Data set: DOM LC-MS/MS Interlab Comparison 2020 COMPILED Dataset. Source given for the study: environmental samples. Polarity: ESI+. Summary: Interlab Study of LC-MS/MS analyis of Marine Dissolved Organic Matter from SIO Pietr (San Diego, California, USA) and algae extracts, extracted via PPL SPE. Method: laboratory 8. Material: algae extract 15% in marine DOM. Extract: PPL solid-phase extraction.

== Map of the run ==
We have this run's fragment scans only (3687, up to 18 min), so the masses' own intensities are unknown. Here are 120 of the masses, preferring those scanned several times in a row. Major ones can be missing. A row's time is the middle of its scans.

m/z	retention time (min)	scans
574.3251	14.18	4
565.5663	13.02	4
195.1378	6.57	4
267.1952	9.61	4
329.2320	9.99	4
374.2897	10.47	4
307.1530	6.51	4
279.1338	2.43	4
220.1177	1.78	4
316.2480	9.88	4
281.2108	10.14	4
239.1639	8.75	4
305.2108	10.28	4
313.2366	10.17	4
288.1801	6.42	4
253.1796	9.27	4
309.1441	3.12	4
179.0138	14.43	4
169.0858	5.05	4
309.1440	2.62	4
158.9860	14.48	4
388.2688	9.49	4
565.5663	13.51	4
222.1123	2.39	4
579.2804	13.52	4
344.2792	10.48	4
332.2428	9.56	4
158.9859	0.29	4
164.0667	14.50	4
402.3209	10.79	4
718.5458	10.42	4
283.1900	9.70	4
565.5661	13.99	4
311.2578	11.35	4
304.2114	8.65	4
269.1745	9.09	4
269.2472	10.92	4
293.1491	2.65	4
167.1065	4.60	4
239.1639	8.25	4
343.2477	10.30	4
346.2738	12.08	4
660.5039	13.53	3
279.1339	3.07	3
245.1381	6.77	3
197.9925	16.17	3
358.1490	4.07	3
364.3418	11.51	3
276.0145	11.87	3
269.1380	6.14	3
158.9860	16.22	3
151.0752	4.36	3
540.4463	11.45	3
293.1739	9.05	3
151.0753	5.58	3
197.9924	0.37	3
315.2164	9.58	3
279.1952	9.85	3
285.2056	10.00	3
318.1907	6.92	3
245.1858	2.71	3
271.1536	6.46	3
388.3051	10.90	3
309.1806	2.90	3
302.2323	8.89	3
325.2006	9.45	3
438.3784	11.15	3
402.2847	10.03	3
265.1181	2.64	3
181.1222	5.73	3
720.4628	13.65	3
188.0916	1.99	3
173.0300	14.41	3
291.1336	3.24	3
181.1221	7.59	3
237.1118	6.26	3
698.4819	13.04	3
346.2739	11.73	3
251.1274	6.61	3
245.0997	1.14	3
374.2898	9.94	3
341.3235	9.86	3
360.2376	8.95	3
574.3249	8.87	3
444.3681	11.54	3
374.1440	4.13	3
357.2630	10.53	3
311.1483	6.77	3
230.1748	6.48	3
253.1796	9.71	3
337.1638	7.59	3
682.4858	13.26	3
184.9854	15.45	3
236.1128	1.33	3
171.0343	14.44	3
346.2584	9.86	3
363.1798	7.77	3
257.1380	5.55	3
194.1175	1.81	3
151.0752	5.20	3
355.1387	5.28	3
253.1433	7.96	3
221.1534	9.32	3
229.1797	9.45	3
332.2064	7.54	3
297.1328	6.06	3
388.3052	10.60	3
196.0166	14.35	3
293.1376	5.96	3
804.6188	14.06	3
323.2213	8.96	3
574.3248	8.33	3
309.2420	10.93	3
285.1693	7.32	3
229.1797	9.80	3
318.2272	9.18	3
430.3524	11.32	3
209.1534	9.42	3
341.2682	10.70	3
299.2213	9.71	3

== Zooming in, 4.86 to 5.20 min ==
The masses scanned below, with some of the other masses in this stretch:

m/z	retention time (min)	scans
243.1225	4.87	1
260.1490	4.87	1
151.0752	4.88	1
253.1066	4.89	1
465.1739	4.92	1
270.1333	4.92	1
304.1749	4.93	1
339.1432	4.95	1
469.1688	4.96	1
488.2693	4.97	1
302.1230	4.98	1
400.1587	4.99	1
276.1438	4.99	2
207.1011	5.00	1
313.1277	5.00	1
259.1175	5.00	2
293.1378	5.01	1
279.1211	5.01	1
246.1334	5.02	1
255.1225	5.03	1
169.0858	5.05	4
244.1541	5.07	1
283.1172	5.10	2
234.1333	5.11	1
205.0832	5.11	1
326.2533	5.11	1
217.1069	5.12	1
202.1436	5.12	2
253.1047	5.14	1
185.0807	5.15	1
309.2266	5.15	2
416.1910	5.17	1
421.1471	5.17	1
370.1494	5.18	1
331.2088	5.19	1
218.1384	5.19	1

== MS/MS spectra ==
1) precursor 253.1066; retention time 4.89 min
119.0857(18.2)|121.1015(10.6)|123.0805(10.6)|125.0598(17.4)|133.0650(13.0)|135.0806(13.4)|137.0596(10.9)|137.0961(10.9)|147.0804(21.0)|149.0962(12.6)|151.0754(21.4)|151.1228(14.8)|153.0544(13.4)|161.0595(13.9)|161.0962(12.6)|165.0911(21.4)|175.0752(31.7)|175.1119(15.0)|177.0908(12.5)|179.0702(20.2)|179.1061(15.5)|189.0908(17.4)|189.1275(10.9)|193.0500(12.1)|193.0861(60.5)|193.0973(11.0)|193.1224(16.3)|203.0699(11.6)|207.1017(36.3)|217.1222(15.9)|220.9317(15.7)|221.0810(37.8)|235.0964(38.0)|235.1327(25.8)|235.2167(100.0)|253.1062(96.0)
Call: The ion is C13H17O5+.
Peaks: 119.0857 C9H11+; 121.1015 C9H13+; 123.0805 C8H11O+; 125.0598 C7H9O2+; 133.0650 C9H9O+; 135.0806 C9H11O+; 137.0596 C8H9O2+; 137.0961 C9H13O+; 147.0804 C10H11O+; 149.0962 C10H13O+; 151.0754 C9H11O2+; 153.0544 C8H9O3+; 161.0595 C10H9O2+ (loss of C3H8O3); 161.0962 C11H13O+ (loss of C2H4O4); 165.0911 C10H13O2+ (loss of C3H4O3); 175.0752 C11H11O2+ (loss of C2H6O3); 175.1119 C12H15O+ (loss of CH2O4); 177.0908 C11H13O2+ (loss of C2H4O3); 179.0702 C10H11O3+ (loss of C3H6O2); 179.1061 C11H15O2+ (loss of C2H2O3); 189.0908 C12H13O2+ (loss of CH2O2 + H2O); 193.0500 C10H9O4+ (loss of C3H8O); 193.0861 C11H13O3+ (loss of C2H4O2); 203.0699 C12H11O3+; 207.1017 C12H15O3+ (loss of CH2O2); 221.0810 C12H13O4+ (loss of CH4O); 235.0964 C13H15O4+ (loss of H2O); 253.1062 C13H17O5+ precursor

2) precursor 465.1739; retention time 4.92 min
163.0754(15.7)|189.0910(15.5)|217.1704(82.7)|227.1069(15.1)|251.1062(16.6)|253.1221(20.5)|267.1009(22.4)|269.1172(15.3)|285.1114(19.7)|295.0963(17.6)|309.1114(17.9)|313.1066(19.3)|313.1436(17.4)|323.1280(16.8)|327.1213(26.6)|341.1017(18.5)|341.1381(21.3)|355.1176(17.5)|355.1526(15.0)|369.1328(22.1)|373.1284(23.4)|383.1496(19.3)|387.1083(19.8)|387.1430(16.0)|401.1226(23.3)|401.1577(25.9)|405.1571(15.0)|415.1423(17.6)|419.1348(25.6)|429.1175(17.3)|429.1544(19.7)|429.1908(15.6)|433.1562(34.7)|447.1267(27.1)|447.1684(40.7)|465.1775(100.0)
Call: Tentative composition C23H29O10+. A better scan would help confirm this.

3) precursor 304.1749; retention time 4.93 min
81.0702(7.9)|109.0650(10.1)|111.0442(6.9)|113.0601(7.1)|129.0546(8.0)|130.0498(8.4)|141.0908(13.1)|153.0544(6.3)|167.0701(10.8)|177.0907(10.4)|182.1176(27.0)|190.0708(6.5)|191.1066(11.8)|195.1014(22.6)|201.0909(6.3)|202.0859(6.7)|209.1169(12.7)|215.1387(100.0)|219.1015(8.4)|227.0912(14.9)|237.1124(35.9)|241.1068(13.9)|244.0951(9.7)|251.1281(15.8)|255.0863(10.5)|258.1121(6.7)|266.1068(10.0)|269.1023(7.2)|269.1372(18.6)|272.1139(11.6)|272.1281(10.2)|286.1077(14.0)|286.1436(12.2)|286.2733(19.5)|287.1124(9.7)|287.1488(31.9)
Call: Tentative composition C14H26NO6+.
Peaks: 81.0702 C6H9+; 109.0650 C7H9O+; 111.0442 C6H7O2+; 113.0601 C6H9O2+; 129.0546 C6H9O3+; 130.0498 C5H8NO3+; 141.0908 C8H13O2+; 153.0544 C8H9O3+; 167.0701 C9H11O3+; 177.0907 C11H13O2+; 182.1176 C10H16NO2+; 190.0708 C7H12NO5+; 191.1066 C12H15O2+; 195.1014 C11H15O3+; 201.0909 C13H13O2+; 202.0859 C12H12NO2+; 209.1169 C12H17O3+; 219.1015 C13H15O3+; 227.0912 C11H15O5+; 237.1124 C13H17O4+; 241.1068 C12H17O5+; 251.1281 C14H19O4+ (loss of 2 H2O + NH3); 287.1488 C14H23O6+ (loss of NH3)

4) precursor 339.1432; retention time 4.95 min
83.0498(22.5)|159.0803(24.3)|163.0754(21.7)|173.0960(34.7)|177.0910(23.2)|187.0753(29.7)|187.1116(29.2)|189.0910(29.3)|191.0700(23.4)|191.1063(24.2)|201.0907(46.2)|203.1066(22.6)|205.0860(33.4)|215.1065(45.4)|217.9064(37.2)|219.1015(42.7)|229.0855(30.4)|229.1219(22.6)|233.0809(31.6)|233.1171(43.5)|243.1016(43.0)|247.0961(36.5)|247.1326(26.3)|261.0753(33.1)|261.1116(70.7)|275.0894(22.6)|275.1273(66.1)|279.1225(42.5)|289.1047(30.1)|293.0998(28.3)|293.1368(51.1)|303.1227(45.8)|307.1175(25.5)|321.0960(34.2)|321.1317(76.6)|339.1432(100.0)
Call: C17H23O7+; most likely C17H22O7 as [M+H]+. No structure assigned.
Peaks: 83.0498 C5H7O+; 159.0803 C11H11O+; 163.0754 C10H11O2+; 173.0960 C12H13O+; 177.0910 C11H13O2+; 187.0753 C12H11O2+; 187.1116 C13H15O+; 189.0910 C12H13O2+; 191.0700 C11H11O3+; 191.1063 C12H15O2+; 201.0907 C13H13O2+; 203.1066 C13H15O2+; 205.0860 C12H13O3+; 215.1065 C14H15O2+; 219.1015 C13H15O3+; 229.0855 C14H13O3+; 229.1219 C15H17O2+; 233.0809 C13H13O4+; 233.1171 C14H17O3+; 243.1016 C15H15O3+; 247.0961 C14H15O4+ (loss of C3H8O3); 247.1326 C15H19O3+ (loss of C2H4O4); 261.0753 C14H13O5+; 261.1116 C15H17O4+ (loss of C2H6O3); 275.1273 C16H19O4+ (loss of CH2O2 + H2O); 279.1225 C15H19O5+ (loss of C2H4O2); 303.1227 C17H19O5+ (loss of 2 H2O); 307.1175 C16H19O6+ (loss of CH4O); 339.1432 C17H23O7+ precursor

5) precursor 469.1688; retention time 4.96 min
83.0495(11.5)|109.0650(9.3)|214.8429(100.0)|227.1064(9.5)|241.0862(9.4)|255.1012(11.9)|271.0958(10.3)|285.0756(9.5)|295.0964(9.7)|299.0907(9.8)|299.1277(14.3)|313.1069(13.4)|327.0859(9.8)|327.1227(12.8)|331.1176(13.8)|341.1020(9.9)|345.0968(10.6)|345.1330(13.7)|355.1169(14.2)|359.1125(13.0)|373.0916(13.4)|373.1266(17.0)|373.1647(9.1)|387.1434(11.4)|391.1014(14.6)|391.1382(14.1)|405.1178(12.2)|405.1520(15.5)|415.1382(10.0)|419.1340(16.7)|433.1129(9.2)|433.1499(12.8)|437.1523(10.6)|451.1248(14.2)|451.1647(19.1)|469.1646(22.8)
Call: Tentative composition C22H29O11+. A better scan would help confirm this.

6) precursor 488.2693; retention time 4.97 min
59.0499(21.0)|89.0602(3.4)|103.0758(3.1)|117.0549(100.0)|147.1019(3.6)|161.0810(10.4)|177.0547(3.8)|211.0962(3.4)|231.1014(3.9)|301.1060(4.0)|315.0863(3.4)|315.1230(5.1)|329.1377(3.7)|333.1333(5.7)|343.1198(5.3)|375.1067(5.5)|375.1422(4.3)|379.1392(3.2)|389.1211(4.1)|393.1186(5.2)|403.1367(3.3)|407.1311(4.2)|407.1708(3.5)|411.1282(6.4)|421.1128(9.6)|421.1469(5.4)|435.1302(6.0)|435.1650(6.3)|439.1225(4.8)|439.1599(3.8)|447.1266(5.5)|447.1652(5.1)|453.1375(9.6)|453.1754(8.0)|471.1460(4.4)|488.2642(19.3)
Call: C20H42NO12+; most likely C20H38O12 as [M+NH4]+. No structure assigned. A better scan would help confirm this.
Peaks: 59.0499 C3H7O+; 117.0549 C5H9O3+; 161.0810 C7H13O4+

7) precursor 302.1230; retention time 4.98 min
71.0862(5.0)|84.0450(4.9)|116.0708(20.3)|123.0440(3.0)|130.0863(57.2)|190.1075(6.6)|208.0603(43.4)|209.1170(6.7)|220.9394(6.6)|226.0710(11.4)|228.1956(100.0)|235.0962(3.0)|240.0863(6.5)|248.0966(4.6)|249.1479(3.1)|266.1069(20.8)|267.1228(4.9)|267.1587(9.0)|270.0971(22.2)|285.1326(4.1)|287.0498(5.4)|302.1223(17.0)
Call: Neutral losses: CH4O to 270.0971. Fragments with one fitting formula: 130.0863 C6H12NO2+, 116.0708 C5H10NO2+. Formula: undetermined. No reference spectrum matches.

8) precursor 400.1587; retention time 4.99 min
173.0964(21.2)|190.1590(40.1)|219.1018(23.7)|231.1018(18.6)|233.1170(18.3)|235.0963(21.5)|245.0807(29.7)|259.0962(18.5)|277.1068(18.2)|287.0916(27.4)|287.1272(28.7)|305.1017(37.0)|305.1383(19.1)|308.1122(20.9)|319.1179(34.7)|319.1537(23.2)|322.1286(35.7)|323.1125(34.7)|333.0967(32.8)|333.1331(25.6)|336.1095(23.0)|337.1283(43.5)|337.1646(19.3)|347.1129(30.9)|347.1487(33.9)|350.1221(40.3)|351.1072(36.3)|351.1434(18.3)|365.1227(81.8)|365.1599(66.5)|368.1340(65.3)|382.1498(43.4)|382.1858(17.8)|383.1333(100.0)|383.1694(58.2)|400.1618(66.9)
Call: The ion is C18H26NO9+. A better scan would help confirm this.
Peaks: 173.0964 C12H13O+; 190.1590 C13H20N+; 219.1018 C13H15O3+; 231.1018 C14H15O3+; 233.1170 C14H17O3+; 235.0963 C13H15O4+; 259.0962 C15H15O4+; 277.1068 C15H17O5+; 287.0916 C16H15O5+; 305.1017 C16H17O6+; 305.1383 C17H21O5+ (loss of CH5NO4); 319.1179 C17H19O6+; 322.1286 C16H20NO6+ (loss of C2H6O3); 323.1125 C16H19O7+ (loss of C2H7NO2); 333.0967 C17H17O7+; 337.1283 C17H21O7+ (loss of CH5NO2); 347.1129 C18H19O7+ (loss of 2 H2O + NH3); 351.1072 C17H19O8+; 365.1227 C18H21O8+ (loss of H2O + NH3); 368.1340 C17H22NO8+ (loss of CH4O); 382.1498 C18H24NO8+ (loss of H2O); 383.1333 C18H23O9+ (loss of NH3); 400.1618 C18H26NO9+ precursor

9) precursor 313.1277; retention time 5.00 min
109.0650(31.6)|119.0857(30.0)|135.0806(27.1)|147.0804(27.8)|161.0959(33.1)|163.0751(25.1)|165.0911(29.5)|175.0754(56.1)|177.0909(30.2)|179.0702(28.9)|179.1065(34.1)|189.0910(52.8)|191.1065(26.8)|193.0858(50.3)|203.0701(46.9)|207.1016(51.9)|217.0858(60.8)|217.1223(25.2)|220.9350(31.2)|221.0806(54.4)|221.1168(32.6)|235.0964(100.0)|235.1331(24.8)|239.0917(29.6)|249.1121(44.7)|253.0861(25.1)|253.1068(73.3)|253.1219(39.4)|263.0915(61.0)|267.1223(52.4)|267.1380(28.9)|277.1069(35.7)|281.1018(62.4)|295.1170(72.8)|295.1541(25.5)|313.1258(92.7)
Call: Neutral losses: H2O to 295.1170, CH4O to 281.1018, CH2O2 to 267.1223, C2H4O2 to 253.1068. Fragments with one fitting formula: 161.0959 C11H13O+, 147.0804 C10H11O+, 135.0806 C9H11O+, 119.0857 C9H11+, 109.0650 C7H9O+. Formula: undetermined. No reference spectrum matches.

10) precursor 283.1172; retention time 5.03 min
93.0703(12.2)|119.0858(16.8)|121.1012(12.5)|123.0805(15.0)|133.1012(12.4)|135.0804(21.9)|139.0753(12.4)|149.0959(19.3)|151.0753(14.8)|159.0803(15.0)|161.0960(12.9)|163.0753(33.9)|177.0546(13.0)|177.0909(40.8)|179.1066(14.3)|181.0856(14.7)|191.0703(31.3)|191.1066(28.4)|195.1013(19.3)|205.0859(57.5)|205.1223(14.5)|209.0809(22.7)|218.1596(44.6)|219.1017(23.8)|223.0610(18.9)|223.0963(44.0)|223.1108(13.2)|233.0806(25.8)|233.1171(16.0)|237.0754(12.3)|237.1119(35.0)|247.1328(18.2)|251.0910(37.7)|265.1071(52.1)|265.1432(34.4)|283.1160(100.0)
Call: Neutral losses: H2O to 265.1071, CH4O to 251.0910, CH2O2 to 237.1119, C2H4O2 to 223.0963. Fragments with one fitting formula: 161.0960 C11H13O+, 159.0803 C11H11O+, 135.0804 C9H11O+, 133.1012 C10H13+, 123.0805 C8H11O+, 121.1012 C9H13+, 119.0858 C9H11+, 93.0703 C7H9+. Formula: undetermined. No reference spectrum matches.

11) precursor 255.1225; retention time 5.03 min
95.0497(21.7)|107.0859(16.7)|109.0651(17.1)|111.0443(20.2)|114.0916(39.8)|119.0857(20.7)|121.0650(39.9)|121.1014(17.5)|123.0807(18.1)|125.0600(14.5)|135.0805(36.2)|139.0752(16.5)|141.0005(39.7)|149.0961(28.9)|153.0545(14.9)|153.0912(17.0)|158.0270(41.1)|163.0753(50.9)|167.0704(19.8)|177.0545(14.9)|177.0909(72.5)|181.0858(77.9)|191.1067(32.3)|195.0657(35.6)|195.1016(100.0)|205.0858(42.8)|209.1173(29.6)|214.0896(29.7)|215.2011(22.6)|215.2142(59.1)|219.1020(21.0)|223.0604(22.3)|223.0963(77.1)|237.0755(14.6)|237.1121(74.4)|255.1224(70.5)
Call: C13H19O5+; most likely C13H18O5 as [M+H]+. No structure assigned.
Peaks: 95.0497 C6H7O+; 107.0859 C8H11+; 109.0651 C7H9O+; 111.0443 C6H7O2+; 119.0857 C9H11+; 121.0650 C8H9O+; 121.1014 C9H13+; 123.0807 C8H11O+; 125.0600 C7H9O2+; 135.0805 C9H11O+; 139.0752 C8H11O2+; 149.0961 C10H13O+; 153.0545 C8H9O3+; 153.0912 C9H13O2+; 163.0753 C10H11O2+ (loss of C3H8O3); 167.0704 C9H11O3+ (loss of C4H8O2); 177.0545 C10H9O3+; 177.0909 C11H13O2+ (loss of C2H6O3); 181.0858 C10H13O3+ (loss of C3H6O2); 191.1067 C12H15O2+ (loss of CH2O2 + H2O); 195.0657 C10H11O4+ (loss of C3H8O); 195.1016 C11H15O3+ (loss of C2H4O2); 205.0858 C12H13O3+; 209.1173 C12H17O3+ (loss of CH2O2); 219.1020 C13H15O3+ (loss of 2 H2O); 223.0963 C12H15O4+ (loss of CH4O); 237.1121 C13H17O4+ (loss of H2O); 255.1224 C13H19O5+ precursor

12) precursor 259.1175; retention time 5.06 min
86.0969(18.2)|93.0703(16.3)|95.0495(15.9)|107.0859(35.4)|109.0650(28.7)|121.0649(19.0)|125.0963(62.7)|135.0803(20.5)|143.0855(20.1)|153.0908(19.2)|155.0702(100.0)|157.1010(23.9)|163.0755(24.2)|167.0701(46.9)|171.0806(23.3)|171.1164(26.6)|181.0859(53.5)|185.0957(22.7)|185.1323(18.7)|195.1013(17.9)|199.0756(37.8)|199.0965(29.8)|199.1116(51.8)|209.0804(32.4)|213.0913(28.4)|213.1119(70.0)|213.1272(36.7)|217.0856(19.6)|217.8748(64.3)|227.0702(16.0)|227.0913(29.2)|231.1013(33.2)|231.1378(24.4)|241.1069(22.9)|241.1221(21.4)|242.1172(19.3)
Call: Neutral losses: H2O to 241.1069, CH4O to 227.0913, CH2O2 to 213.1119, C2H4O2 to 199.0965. Fragments with one fitting formula: 155.0702 C8H11O3+, 135.0803 C9H11O+, 125.0963 C8H13O+, 121.0649 C8H9O+, 109.0650 C7H9O+, 107.0859 C8H11+, 95.0495 C6H7O+, 93.0703 C7H9+, 86.0969 C5H12N+. Formula: undetermined. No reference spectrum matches.

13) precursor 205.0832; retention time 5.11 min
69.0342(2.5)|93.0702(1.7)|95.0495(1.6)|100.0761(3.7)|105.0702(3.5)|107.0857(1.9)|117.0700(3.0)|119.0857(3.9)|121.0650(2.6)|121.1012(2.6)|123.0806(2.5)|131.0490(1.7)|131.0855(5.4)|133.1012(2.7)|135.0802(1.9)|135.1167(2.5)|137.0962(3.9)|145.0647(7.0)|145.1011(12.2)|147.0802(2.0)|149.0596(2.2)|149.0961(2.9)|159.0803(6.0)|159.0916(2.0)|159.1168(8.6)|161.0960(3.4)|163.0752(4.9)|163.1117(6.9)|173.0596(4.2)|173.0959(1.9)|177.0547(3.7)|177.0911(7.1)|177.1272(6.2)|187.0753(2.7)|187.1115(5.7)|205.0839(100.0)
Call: Tentative composition C10H14NaO3+.

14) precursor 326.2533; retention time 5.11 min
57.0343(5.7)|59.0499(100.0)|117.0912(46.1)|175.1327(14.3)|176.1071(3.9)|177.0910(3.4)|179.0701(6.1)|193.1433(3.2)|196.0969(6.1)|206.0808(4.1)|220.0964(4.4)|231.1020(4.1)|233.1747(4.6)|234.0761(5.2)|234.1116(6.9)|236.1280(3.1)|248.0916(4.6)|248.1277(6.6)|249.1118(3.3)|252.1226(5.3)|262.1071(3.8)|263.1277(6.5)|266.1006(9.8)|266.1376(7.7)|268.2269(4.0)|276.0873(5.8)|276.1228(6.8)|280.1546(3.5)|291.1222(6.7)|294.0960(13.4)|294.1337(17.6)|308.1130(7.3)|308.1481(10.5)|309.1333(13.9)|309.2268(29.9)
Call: Likely PPG (5), CC(O)COC(C)COC(C)COC(C)COC(C)CO or a close isomer (C15H32O6, [M+NH4]+). Likely class: Organooxygen compounds.
Ranked candidates for C15H32O6 [M+NH4]+: PPG (5), CC(O)COC(C)COC(C)COC(C)COC(C)CO 0.40; OCCCOCCCOCCCOCCCOCCCO 0.07; CC(O)COC(C)COCC(C)OCC(C)OCC(C)O 0.05; CC(O)COCC(C)OC(C)COCC(C)OC(C)CO 0.04; something else 0.44
Peaks: 57.0343 C3H5O+; 59.0499 C3H7O+; 117.0912 C6H13O2+; 175.1327 C9H19O3+; 233.1747 C12H25O4+; 309.2268 C15H33O6+ (loss of NH3)

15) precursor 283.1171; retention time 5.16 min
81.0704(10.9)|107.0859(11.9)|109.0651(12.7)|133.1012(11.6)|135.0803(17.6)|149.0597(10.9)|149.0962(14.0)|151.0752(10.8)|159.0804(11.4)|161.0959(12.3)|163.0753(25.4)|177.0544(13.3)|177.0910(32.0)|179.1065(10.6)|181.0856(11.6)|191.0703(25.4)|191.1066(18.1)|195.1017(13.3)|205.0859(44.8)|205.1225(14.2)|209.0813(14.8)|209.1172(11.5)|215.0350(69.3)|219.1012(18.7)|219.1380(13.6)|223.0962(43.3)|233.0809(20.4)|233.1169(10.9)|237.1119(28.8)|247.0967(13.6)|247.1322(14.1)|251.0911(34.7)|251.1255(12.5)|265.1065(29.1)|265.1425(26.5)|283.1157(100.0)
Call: Neutral losses: H2O to 265.1065, CH4O to 251.0911, CH2O2 to 237.1119, C2H4O2 to 223.0962. Fragments with one fitting formula: 161.0959 C11H13O+, 159.0804 C11H11O+, 149.0962 C10H13O+, 135.0803 C9H11O+, 133.1012 C10H13+, 109.0651 C7H9O+, 107.0859 C8H11+, 81.0704 C6H9+. Formula: undetermined. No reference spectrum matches.

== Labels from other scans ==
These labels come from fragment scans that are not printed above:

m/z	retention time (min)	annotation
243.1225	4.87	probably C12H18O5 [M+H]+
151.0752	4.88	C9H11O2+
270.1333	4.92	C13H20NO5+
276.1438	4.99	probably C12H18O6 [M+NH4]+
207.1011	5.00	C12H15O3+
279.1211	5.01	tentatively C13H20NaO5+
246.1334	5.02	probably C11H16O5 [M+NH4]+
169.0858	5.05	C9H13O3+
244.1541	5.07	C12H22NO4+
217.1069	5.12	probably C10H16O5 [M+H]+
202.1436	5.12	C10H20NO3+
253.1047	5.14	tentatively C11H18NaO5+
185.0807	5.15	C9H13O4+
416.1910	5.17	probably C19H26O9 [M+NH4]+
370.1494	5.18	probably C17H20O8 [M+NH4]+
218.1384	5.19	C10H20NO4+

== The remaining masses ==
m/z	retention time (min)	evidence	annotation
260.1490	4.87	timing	probably [M+NH4]+ of the molecule that gives 243.1225 (C12H18O5)
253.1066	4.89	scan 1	C13H17O5+
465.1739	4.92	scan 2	tentatively C23H29O10+
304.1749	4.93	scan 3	tentatively C14H26NO6+
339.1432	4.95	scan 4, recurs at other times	probably C17H22O7 [M+H]+ (perhaps background, or a peak's tail)
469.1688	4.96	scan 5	tentatively C22H29O11+
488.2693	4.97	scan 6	probably C20H38O12 [M+NH4]+
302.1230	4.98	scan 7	no label
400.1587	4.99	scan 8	probably C18H26NO9+
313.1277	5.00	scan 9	no label
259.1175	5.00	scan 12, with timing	probably [M+H]+ of the molecule that gives 276.1438 (C12H18O6)
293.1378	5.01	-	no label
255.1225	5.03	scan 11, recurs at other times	probably C13H18O5 [M+H]+ (perhaps background, or a peak's tail)
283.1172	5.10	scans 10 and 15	no label
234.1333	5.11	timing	probably [M+NH4]+ of the molecule that gives 217.1069 (C10H16O5)
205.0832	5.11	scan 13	tentatively C10H14NaO3+
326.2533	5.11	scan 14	likely PPG (5) or an isomer, C15H32O6 [M+NH4]+, usually a lab contaminant
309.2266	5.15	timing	probably [M+H]+ of the molecule that gives 326.2533 (likely PPG (5) or an isomer), usually a lab contaminant
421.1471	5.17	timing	probably [M+Na]+ of the molecule that gives 416.1910 (C19H26O9)
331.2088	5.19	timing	probably [M+Na]+ of the molecule that gives 326.2533 (likely PPG (5) or an isomer), usually a lab contaminant

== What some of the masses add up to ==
- At 4.87 min, 2 masses probably come from one molecule, C12H18O5: 243.1225 [M+H]+ and 260.1490 [M+NH4]+.
- At 4.99 min, 2 masses probably come from one molecule, C12H18O6: 276.1438 [M+NH4]+ and 259.1175 [M+H]+.
- At 5.11 min, 3 masses probably come from one molecule, likely PPG (5) or an isomer (C15H32O6), usually a lab contaminant: 326.2533 [M+NH4]+, 309.2266 [M+H]+ and 331.2088 [M+Na]+.
- At 5.12 min, 2 masses probably come from one molecule, C10H16O5: 217.1069 [M+H]+ and 234.1333 [M+NH4]+.
- At 5.17 min, 2 masses probably come from one molecule, C19H26O9: 416.1910 [M+NH4]+ and 421.1471 [M+Na]+.